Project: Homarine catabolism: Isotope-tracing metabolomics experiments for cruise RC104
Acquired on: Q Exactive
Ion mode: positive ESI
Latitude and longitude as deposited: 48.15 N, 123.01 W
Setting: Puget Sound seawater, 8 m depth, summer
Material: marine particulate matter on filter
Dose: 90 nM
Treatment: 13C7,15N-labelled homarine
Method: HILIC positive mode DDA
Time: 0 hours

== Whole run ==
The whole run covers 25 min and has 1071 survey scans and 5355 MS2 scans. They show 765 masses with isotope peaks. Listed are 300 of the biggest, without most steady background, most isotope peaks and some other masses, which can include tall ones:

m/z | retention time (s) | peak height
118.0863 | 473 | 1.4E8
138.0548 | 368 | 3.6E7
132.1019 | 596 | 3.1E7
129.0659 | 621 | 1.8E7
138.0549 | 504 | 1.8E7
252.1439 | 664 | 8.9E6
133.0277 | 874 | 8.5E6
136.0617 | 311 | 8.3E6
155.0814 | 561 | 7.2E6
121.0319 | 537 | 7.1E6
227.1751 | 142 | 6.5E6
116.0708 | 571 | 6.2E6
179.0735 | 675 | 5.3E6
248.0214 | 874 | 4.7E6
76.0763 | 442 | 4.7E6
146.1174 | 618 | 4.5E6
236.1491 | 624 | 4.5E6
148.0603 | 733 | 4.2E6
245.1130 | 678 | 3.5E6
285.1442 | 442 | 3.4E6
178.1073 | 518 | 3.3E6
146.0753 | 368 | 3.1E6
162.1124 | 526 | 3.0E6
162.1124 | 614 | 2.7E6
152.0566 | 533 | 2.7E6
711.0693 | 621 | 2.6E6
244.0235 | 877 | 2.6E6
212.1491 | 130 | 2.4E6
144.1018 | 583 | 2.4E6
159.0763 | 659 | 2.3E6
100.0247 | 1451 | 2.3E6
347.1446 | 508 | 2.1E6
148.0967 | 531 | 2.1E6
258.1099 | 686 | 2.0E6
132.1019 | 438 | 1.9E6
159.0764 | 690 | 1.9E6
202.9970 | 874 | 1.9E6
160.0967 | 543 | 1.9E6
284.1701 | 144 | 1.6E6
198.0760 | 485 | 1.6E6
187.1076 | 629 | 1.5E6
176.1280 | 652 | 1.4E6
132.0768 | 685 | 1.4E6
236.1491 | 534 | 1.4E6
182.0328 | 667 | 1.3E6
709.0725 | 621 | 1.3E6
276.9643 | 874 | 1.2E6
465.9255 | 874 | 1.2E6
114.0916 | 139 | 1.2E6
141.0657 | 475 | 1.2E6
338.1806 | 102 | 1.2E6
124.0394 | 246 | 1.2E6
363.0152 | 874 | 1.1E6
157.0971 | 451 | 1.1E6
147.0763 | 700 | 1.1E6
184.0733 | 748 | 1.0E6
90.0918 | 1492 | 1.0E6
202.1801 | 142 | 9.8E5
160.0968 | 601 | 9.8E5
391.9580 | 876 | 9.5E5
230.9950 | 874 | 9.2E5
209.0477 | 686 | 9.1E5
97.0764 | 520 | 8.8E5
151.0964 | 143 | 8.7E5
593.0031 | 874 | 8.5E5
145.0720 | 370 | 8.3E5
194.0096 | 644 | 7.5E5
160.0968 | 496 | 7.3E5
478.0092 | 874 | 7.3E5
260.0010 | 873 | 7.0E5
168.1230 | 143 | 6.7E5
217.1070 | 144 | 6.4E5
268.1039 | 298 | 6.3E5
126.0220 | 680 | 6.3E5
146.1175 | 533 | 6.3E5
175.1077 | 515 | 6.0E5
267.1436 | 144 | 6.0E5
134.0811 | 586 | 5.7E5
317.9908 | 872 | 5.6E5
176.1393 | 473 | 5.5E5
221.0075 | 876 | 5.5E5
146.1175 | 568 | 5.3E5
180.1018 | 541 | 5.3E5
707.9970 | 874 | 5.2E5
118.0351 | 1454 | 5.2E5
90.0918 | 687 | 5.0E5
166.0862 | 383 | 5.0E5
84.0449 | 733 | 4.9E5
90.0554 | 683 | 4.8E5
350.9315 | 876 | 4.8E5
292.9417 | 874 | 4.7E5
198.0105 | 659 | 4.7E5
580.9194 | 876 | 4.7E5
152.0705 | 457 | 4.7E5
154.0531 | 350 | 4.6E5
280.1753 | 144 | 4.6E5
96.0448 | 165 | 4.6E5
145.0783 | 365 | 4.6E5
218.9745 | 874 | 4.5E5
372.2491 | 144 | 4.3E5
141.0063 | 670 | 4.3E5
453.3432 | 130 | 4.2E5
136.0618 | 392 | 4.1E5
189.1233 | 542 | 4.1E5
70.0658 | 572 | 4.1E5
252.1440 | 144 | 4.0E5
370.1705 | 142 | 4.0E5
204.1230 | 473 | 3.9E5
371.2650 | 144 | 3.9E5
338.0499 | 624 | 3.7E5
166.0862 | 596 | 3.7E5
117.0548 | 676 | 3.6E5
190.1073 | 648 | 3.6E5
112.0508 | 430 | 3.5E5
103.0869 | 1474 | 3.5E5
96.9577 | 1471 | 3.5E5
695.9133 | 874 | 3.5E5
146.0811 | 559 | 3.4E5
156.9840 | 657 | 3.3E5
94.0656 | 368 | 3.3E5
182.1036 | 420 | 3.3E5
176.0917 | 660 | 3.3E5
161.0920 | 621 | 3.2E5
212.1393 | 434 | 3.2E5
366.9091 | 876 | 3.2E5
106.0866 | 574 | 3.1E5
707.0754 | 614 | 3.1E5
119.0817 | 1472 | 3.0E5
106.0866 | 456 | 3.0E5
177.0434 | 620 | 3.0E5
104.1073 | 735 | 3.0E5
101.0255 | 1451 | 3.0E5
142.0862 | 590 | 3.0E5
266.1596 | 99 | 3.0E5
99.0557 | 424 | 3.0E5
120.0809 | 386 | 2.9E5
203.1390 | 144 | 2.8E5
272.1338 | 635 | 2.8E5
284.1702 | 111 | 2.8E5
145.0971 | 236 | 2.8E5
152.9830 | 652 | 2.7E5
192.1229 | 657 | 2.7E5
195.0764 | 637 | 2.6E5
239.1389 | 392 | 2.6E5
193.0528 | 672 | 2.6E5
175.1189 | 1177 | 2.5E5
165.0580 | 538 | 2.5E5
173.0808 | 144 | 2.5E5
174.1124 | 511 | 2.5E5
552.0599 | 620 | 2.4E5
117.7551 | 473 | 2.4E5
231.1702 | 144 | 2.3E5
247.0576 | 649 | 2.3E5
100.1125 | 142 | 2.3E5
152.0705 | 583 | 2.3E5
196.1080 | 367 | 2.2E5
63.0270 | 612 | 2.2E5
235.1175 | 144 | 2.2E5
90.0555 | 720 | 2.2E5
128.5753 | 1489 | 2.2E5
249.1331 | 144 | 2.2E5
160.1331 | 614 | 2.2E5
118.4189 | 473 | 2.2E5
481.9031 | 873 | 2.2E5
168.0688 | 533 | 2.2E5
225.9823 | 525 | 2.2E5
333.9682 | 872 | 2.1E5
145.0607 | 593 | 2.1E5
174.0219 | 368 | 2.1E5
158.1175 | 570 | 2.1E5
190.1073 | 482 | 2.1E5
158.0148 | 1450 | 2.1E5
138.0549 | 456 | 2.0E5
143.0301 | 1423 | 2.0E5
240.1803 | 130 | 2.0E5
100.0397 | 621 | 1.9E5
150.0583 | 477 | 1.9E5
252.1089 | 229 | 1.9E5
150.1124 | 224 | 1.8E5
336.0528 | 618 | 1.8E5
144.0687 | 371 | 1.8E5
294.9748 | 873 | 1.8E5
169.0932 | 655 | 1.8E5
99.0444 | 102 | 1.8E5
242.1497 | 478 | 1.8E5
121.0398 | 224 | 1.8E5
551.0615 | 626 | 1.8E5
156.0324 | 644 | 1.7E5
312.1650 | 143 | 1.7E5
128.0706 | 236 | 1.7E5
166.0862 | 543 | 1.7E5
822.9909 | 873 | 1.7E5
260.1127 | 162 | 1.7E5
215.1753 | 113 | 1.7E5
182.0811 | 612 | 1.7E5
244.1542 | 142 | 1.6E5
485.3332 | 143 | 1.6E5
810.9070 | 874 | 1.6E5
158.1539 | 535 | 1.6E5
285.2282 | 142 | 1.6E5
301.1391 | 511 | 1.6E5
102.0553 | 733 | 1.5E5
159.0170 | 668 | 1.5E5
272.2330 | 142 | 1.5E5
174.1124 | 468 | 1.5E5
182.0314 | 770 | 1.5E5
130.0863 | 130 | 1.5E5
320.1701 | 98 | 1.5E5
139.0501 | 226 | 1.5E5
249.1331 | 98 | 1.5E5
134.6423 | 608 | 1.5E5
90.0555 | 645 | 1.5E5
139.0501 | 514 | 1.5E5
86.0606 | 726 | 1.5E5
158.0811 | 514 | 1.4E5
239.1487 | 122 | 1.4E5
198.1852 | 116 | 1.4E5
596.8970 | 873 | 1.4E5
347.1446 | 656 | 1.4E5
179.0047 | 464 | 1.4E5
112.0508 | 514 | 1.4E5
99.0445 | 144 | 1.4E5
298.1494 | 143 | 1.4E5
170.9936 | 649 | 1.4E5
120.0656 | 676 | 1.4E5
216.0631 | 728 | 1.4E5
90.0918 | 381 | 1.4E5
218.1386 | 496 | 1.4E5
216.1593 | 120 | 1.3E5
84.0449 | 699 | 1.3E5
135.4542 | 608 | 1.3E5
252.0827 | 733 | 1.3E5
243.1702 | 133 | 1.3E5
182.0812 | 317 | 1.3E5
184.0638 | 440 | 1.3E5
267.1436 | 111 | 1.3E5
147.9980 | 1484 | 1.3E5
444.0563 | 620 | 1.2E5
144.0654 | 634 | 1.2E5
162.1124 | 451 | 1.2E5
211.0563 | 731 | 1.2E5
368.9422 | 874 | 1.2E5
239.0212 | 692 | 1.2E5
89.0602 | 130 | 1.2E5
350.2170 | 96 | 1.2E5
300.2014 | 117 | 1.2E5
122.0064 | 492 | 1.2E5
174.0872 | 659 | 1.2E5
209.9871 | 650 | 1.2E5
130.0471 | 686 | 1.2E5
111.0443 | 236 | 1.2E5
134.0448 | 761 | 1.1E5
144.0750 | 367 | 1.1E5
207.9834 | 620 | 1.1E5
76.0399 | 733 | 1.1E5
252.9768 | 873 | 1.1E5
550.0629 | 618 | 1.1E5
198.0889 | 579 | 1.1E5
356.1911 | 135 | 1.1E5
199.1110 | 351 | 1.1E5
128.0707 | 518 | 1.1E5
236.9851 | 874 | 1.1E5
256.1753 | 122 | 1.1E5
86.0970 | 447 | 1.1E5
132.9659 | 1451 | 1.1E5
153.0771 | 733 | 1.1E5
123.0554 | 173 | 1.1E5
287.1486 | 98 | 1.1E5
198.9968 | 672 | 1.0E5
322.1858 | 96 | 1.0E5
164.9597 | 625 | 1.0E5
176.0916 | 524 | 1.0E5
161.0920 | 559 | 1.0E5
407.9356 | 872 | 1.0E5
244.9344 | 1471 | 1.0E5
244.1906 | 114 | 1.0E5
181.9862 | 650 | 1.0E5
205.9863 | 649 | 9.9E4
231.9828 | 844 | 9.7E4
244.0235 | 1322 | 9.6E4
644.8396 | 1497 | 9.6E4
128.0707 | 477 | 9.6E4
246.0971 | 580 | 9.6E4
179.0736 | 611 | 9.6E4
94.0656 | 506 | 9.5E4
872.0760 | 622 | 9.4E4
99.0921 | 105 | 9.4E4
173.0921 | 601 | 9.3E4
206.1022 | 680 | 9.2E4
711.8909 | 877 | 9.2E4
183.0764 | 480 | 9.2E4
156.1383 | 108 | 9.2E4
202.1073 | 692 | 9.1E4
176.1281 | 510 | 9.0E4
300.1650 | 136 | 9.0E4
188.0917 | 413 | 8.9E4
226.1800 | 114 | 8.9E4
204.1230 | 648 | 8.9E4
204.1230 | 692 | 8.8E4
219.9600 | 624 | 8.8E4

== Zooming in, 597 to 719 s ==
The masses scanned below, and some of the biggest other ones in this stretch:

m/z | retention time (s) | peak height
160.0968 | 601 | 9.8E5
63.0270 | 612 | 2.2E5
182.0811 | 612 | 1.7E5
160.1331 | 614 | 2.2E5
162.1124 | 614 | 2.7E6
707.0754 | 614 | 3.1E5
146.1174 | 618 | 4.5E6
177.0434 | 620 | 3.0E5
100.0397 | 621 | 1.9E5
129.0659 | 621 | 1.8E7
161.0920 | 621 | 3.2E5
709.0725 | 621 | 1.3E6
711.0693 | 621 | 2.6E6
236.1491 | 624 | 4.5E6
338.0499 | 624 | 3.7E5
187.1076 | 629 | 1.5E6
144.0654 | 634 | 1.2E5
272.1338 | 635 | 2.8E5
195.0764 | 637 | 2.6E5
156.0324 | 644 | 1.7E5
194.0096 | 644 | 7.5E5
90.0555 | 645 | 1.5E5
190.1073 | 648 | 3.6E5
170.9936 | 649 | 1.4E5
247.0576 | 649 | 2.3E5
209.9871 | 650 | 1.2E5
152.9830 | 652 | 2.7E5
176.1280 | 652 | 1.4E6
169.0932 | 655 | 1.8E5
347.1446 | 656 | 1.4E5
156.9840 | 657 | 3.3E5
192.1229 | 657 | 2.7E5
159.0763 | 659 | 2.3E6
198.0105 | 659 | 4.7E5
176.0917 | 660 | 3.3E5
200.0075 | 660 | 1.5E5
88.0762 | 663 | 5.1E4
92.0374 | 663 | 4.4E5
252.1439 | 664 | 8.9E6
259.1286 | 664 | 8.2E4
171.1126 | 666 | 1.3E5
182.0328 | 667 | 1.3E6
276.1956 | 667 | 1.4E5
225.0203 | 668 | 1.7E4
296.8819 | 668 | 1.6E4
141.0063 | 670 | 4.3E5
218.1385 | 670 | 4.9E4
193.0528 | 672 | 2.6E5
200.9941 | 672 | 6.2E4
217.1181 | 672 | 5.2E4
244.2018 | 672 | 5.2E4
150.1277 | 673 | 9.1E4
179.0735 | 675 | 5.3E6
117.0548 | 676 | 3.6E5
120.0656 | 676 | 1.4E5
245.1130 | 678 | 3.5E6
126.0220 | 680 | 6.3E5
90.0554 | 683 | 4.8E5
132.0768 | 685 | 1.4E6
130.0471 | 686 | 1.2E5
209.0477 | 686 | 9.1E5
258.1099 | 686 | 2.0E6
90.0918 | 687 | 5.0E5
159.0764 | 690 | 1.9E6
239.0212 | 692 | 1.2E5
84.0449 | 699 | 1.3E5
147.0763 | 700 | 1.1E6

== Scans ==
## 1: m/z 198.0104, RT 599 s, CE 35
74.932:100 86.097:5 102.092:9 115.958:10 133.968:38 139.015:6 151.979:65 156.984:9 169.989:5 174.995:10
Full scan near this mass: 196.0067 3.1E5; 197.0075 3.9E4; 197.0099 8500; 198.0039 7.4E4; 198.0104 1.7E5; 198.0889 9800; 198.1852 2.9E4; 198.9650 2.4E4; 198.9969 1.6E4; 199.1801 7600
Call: Likely inorganic or metal-containing ion. (p = 0.80)

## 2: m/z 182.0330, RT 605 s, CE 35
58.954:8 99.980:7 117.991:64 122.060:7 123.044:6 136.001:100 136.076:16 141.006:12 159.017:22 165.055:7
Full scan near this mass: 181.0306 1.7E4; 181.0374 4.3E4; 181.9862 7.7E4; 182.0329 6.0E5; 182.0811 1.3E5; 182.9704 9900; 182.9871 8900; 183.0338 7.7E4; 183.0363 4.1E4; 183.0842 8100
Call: No formula scored well. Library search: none.

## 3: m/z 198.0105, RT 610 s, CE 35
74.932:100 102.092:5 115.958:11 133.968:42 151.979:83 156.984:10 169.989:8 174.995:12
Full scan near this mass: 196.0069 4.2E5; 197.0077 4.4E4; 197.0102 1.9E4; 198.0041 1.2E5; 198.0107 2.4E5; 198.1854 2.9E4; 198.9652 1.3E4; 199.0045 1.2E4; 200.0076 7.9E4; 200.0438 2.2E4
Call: Likely inorganic or metal-containing ion. (p = 0.80)

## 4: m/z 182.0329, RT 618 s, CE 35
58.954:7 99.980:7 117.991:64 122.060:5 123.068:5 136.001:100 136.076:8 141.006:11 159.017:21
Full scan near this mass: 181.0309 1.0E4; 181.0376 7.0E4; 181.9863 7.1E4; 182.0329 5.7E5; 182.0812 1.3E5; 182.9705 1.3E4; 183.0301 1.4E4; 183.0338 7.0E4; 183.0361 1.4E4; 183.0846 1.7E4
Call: No formula scored well. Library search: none.

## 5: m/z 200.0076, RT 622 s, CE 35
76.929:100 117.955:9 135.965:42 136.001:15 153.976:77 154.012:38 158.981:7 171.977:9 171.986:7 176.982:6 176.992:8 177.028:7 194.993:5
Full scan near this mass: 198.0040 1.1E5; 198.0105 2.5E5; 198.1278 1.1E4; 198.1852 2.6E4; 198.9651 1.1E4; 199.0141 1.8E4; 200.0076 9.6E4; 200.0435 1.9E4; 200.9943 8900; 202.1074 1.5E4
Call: Likely inorganic or metal-containing ion. (p = 0.80)

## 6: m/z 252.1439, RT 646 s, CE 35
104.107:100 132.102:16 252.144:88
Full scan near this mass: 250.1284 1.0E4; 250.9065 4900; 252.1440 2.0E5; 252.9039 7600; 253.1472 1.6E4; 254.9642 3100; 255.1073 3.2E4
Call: Ion formula probably C10H22NO6+. (p = 0.80).
Peak assignments:
252.144 C10H22NO6+ (precursor)
132.102 C6H14NO2+
104.107 C5H14NO+

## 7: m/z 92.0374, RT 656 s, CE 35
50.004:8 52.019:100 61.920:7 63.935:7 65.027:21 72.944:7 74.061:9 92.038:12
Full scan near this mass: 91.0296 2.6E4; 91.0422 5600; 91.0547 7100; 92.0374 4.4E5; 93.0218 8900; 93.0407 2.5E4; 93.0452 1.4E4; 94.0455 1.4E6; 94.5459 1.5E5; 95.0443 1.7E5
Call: Precursor loses HCN to 65.027. No formula scored well. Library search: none.

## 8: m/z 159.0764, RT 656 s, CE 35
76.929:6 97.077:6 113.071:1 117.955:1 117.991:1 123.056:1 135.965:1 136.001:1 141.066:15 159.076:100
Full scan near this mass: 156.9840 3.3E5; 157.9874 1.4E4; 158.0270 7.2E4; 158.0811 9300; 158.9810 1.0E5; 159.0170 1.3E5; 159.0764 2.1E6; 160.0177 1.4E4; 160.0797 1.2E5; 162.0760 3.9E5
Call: Ion formula probably C6H11N2O3+. (p = 0.51).
Peak assignments:
159.076 C6H11N2O3+ (precursor)
141.066 C6H9N2O2+ (H2O lost)
123.056 C6H7N2O+ (2 H2O lost)
113.071 C5H9N2O+ (CH2O2 lost)
97.077 C5H9N2+ (CH2O3 lost)
Structure candidates for C6H10N2O3 [M+H]+, most likely first:
5-hydroxyectoine, CC1=NC(C(=O)O)C(O)CN1 18%
3-hydroxy-5-imino-1-methylpyrrolidine-2-carboxylic acid, CN1C(=N)CC(O)C1C(=O)O 12%
other 70%

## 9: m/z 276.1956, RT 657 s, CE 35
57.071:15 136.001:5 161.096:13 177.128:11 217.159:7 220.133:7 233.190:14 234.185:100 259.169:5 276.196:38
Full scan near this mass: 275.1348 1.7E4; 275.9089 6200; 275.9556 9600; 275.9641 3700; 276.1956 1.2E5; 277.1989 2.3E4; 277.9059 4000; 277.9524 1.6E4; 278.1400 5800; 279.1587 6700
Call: Composition C17H26NO2+; not identified further. (p = 0.93).
Peak assignments:
276.196 C17H26NO2+ (precursor)
259.169 C17H23O2+ (NH3 lost)
234.185 C15H24NO+ (C2H2O lost)
233.190 C16H25O+ (HNCO lost)
220.133 C13H18NO2+ (C4H8 lost)
217.159 C15H21O+ (C2H5NO lost)
177.128 C12H17O+ (C5H9NO lost)
161.096 C11H13O+
57.071 C4H9+
Structure candidates for C17H25NO2 [M+H]+, most likely first:
CC(C)(C)c1cc(C2CC(=O)N2)cc(C(C)(C)C)c1O (in silico) 10%
3-(3,5-ditert-butyl-2-hydroxyphenyl)prop-2-enamide, CC(C)(C)c1cc(C=CC(N)=O)c(O)c(C(C)(C)C)c1 3%
other 87%

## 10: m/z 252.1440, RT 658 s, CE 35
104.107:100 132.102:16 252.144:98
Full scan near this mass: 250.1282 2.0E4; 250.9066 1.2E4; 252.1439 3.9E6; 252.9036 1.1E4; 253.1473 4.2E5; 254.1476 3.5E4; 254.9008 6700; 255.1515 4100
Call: Ion formula probably C10H22NO6+. (p = 0.80).
Peak assignments:
252.144 C10H22NO6+ (precursor)
132.102 C6H14NO2+
104.107 C5H14NO+

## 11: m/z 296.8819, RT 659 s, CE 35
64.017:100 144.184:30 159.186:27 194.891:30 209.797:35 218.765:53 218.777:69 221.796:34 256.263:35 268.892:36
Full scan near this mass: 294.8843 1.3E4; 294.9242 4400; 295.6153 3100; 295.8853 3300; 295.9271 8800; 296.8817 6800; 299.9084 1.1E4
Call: Likely inorganic or metal-containing ion. A better scan would help confirm this. (p = 0.78)

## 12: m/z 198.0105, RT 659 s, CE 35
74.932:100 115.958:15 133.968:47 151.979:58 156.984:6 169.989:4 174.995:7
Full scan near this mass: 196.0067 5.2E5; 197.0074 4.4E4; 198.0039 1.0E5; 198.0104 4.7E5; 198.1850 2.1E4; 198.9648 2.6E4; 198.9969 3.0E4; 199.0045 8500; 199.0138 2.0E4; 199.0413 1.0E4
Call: Likely inorganic or metal-containing ion. (p = 0.80)

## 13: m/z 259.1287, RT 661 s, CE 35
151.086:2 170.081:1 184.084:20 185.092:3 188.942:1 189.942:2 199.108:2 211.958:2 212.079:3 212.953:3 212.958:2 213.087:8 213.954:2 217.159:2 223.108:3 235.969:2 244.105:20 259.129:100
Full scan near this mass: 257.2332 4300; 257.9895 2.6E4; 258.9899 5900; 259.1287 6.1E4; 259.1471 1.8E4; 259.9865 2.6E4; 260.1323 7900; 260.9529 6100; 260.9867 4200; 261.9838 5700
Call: Likely formula C11H18N2O5 ([M+H]+, ion C11H19N2O5+). (p = 0.96).
Peak assignments:
259.129 C11H19N2O5+ (precursor)
244.105 C10H16N2O5+•
223.108 C11H15N2O3+ (2 H2O lost)
213.087 C9H13N2O4+ (C2H6O lost)
212.079 C9H12N2O4+•
199.108 C9H15N2O3+ (C2H4O2 lost)
185.092 C8H13N2O3+ (C3H6O2 lost)
184.084 C8H12N2O3+•
170.081 C8H12NO3+ (C3H7NO2 lost)
151.086 C8H11N2O+
Structure candidates for C11H18N2O5 [M+H]+, most likely first:
aplysiapalythine C, CN=C1CC(O)(CO)CC(NCC(=O)O)=C1OC 29%
COC1=C(NC=C(O)CO)CC(O)(CO)CC1=N (in silico) 6%
other 65%

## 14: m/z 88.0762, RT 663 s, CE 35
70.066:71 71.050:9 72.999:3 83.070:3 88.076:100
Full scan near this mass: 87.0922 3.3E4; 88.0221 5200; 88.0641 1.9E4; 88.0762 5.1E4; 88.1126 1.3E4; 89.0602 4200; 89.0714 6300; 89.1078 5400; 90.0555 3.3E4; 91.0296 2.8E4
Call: Precursor loses NH3 to 71.050, H2O to 70.066. No formula scored well. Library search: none.

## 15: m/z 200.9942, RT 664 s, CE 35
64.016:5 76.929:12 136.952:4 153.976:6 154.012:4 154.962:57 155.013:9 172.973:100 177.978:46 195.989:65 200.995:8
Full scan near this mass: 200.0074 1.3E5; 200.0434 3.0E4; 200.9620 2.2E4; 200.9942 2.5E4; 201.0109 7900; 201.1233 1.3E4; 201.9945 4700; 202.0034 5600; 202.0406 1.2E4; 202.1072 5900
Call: Likely inorganic or metal-containing ion. (p = 0.80) The spectrum may be mixed.

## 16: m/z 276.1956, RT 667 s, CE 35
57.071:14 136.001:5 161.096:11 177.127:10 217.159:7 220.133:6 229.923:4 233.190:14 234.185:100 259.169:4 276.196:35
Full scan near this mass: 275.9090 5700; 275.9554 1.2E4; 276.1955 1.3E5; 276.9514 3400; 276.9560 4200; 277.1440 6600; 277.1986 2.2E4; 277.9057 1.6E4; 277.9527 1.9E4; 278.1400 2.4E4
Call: Composition C17H26NO2+; not identified further. (p = 0.93).
Peak assignments:
276.196 C17H26NO2+ (precursor)
234.185 C15H24NO+ (C2H2O lost)
233.190 C16H25O+ (HNCO lost)
220.133 C13H18NO2+ (C4H8 lost)
217.159 C15H21O+ (C2H5NO lost)
177.127 C12H17O+ (C5H9NO lost)
161.096 C11H13O+
57.071 C4H9+
Structure candidates for C17H25NO2 [M+H]+, most likely first:
CC(C)(C)c1cc(C2CC(=O)N2)cc(C(C)(C)C)c1O (in silico) 10%
3-(3,5-ditert-butyl-2-hydroxyphenyl)prop-2-enamide, CC(C)(C)c1cc(C=CC(N)=O)c(O)c(C(C)(C)C)c1 3%
other 87%

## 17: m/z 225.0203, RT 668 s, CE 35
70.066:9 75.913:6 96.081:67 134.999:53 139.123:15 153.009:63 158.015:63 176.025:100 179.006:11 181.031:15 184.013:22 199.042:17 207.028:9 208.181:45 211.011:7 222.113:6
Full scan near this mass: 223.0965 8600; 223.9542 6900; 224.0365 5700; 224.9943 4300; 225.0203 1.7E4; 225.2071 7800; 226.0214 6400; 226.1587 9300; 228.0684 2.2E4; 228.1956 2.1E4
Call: Precursor loses CO2 to 181.031. No formula scored well. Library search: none.

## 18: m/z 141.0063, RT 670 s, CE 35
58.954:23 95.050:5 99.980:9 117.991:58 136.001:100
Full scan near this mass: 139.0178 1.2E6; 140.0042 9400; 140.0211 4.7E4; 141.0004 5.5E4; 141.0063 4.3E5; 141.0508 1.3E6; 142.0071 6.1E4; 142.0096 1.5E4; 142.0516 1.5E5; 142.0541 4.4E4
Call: Probably not a sample metabolite as such: magnesium adduct ion, MgC4H6N2Cl+. (p = 0.69) The spectrum may be mixed.

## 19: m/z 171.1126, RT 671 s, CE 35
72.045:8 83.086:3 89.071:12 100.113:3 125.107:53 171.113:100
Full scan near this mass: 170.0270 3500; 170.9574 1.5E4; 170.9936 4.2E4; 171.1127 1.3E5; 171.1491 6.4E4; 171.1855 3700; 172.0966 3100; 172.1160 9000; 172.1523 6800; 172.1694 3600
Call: Likely formula C8H14N2O2 ([M+H]+, ion C8H15N2O2+). (p = 0.85). Likely class: Carboxylic acids and derivatives.
Peak assignments:
171.113 C8H15N2O2+ (precursor)
125.107 C7H13N2+ (CH2O2 lost)
100.113 C6H14N+ (C2HNO2 lost)
89.071 C3H9N2O+ (C5H6O lost)
83.086 C6H11+ (C2H4N2O2 lost)
72.045 C3H6NO+ (C5H9NO lost)

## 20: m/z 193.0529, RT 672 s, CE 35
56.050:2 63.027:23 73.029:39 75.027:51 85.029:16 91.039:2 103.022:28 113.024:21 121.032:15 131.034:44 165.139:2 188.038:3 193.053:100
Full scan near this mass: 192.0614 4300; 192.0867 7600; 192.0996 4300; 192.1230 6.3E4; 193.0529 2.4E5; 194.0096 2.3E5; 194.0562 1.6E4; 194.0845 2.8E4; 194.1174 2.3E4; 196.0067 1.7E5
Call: Composition C7H13O4S+; not identified further. (p = 0.97).
Peak assignments:
193.053 C7H13O4S+ (precursor)
131.034 C5H7O4+ (C2H6S lost)
121.032 C4H9O2S+ (C3H4O2 lost)
113.024 C5H5O3+
103.022 C4H7OS+ (C3H6O3 lost)
91.039 C3H7O3+
85.029 C4H5O2+
75.027 C3H7S+
73.029 C3H5O2+
63.027 C2H7S+

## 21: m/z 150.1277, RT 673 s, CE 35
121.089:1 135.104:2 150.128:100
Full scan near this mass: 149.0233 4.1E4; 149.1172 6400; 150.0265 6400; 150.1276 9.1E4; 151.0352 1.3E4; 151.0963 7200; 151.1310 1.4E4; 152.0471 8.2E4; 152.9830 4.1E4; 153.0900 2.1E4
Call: Composition C10H16N+; not identified further. (p = 1.00).
Peak assignments:
150.128 C10H16N+ (precursor)
135.104 C9H13N+•
121.089 C8H11N+•

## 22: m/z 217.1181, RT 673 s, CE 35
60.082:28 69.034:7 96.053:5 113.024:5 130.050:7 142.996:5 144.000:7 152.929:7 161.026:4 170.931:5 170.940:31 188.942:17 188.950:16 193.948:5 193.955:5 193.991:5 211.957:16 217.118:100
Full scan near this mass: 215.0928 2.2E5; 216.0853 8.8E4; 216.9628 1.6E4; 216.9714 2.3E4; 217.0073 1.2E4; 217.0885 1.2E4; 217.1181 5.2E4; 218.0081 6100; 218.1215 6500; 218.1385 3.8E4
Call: Ion formula probably C9H17N2O4+. Another ion of the same compound would help confirm this. The spectrum may be mixed.

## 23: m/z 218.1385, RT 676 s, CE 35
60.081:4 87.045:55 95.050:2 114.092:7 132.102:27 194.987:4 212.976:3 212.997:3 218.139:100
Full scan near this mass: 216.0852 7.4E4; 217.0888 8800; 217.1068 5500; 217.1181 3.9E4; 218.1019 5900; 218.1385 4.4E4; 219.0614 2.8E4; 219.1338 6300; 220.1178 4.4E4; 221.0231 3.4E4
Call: Composition C10H20NO4+; not identified further. (p = 0.99).
Peak assignments:
218.139 C10H20NO4+ (precursor)
132.102 C6H14NO2+ (C4H6O2 lost)
114.092 C6H12NO+
95.050 C6H7O+
87.045 C4H7O2+
60.081 C3H10N+

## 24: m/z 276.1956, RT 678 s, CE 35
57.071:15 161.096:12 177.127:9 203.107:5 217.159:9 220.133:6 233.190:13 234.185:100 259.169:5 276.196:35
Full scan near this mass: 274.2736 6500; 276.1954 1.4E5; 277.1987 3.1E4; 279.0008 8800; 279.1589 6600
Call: Composition C17H26NO2+; not identified further. (p = 0.93).
Peak assignments:
276.196 C17H26NO2+ (precursor)
259.169 C17H23O2+ (NH3 lost)
234.185 C15H24NO+ (C2H2O lost)
233.190 C16H25O+ (HNCO lost)
220.133 C13H18NO2+ (C4H8 lost)
217.159 C15H21O+ (C2H5NO lost)
203.107 C13H15O2+ (C4H11N lost)
177.127 C12H17O+ (C5H9NO lost)
161.096 C11H13O+
57.071 C4H9+
Structure candidates for C17H25NO2 [M+H]+, most likely first:
CC(C)(C)c1cc(C2CC(=O)N2)cc(C(C)(C)C)c1O (in silico) 10%
3-(3,5-ditert-butyl-2-hydroxyphenyl)prop-2-enamide, CC(C)(C)c1cc(C=CC(N)=O)c(O)c(C(C)(C)C)c1 3%
other 87%

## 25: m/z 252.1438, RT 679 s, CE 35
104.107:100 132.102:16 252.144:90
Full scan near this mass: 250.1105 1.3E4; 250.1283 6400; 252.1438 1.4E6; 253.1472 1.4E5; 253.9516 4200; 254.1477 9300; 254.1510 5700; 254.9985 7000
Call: Ion formula probably C10H22NO6+. (p = 0.80).
Peak assignments:
252.144 C10H22NO6+ (precursor)
132.102 C6H14NO2+
104.107 C5H14NO+

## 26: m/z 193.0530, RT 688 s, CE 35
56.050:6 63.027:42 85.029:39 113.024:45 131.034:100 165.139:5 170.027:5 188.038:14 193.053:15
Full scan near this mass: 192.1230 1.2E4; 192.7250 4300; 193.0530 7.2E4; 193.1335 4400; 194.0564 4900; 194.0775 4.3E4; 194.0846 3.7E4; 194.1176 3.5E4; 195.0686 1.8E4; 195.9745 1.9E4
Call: Composition C7H13O4S+; not identified further. (p = 0.97).
Peak assignments:
193.053 C7H13O4S+ (precursor)
131.034 C5H7O4+ (C2H6S lost)
113.024 C5H5O3+
85.029 C4H5O2+
63.027 C2H7S+

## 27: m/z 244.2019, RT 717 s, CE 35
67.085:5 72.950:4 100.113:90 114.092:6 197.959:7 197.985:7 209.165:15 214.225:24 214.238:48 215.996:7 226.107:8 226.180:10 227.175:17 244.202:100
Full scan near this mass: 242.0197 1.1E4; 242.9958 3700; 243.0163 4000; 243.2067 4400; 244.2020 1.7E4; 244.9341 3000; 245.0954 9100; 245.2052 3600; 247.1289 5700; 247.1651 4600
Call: Likely formula C12H25N3O2 ([M+H]+, ion C12H26N3O2+). A better scan would help confirm this. (p = 0.90).
Peak assignments:
244.202 C12H26N3O2+ (precursor)
227.175 C12H23N2O2+ (NH3 lost)
209.165 C12H21N2O+ (H2O + NH3 lost)
114.092 C6H12NO+
100.113 C6H14N+
Structure candidates for C12H25N3O2 [M+H]+, most likely first:
6-amino-N-(6-amino-6-oxohexyl)hexanamide, NCCCCCC(=O)NCCCCCC(N)=O (in silico) 17%
other 83%

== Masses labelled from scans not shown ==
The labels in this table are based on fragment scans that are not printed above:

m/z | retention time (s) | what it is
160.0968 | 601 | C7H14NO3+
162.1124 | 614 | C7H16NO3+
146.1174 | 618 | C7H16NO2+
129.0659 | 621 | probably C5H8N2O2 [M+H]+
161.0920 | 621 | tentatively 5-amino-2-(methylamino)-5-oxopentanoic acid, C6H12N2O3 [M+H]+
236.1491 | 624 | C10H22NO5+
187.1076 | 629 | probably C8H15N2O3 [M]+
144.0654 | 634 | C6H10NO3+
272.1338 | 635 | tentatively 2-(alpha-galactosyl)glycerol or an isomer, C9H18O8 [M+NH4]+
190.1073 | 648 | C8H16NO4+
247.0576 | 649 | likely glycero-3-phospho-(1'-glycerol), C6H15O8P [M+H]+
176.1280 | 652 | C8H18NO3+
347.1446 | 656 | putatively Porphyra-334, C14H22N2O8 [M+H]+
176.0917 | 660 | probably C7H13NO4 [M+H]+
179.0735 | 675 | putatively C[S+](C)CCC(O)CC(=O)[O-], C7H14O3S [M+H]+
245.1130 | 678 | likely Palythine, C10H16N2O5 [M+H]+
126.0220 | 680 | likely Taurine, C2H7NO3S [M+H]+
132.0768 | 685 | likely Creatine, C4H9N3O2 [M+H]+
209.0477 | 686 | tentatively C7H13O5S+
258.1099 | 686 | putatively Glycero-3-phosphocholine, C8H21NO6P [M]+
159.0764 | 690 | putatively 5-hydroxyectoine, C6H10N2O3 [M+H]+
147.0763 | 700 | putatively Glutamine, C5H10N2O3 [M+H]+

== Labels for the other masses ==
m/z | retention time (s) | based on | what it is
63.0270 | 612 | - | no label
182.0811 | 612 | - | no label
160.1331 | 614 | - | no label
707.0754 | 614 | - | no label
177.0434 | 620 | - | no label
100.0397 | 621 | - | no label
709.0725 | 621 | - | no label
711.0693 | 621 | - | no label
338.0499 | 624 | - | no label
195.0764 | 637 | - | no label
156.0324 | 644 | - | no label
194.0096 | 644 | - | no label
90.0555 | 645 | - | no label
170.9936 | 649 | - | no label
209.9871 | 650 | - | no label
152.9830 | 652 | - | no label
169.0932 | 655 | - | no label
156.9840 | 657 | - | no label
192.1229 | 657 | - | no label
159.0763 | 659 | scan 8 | tentatively C6H11N2O3+
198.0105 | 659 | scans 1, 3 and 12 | probably an inorganic or metal-containing ion
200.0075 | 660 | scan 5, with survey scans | probably an isotope peak of 198.0105
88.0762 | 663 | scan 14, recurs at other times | no label (perhaps background, or a peak's tail)
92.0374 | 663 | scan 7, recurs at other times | no label (perhaps background, or a peak's tail)
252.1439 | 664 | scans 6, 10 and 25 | tentatively C10H22NO6+
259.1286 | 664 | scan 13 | probably C11H18N2O5 [M+H]+
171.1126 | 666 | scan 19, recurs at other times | probably C8H14N2O2 [M+H]+ (perhaps background, or a peak's tail)
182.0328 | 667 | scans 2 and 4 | no label
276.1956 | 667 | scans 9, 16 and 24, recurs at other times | C17H26NO2+ (perhaps background, or a peak's tail)
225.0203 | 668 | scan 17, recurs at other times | no label (perhaps background, or a peak's tail)
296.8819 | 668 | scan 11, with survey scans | probably an isotope peak of 294.8846
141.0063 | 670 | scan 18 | probably a magnesium adduct ion
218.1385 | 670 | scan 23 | C10H20NO4+
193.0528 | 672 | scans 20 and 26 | C7H13O4S+
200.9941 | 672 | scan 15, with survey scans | probably an isotope peak of 198.9968
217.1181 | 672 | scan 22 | tentatively C9H17N2O4+ (the spectrum may be mixed)
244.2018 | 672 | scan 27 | probably C12H25N3O2 [M+H]+
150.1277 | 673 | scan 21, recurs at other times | C10H16N+ (perhaps background, or a peak's tail)
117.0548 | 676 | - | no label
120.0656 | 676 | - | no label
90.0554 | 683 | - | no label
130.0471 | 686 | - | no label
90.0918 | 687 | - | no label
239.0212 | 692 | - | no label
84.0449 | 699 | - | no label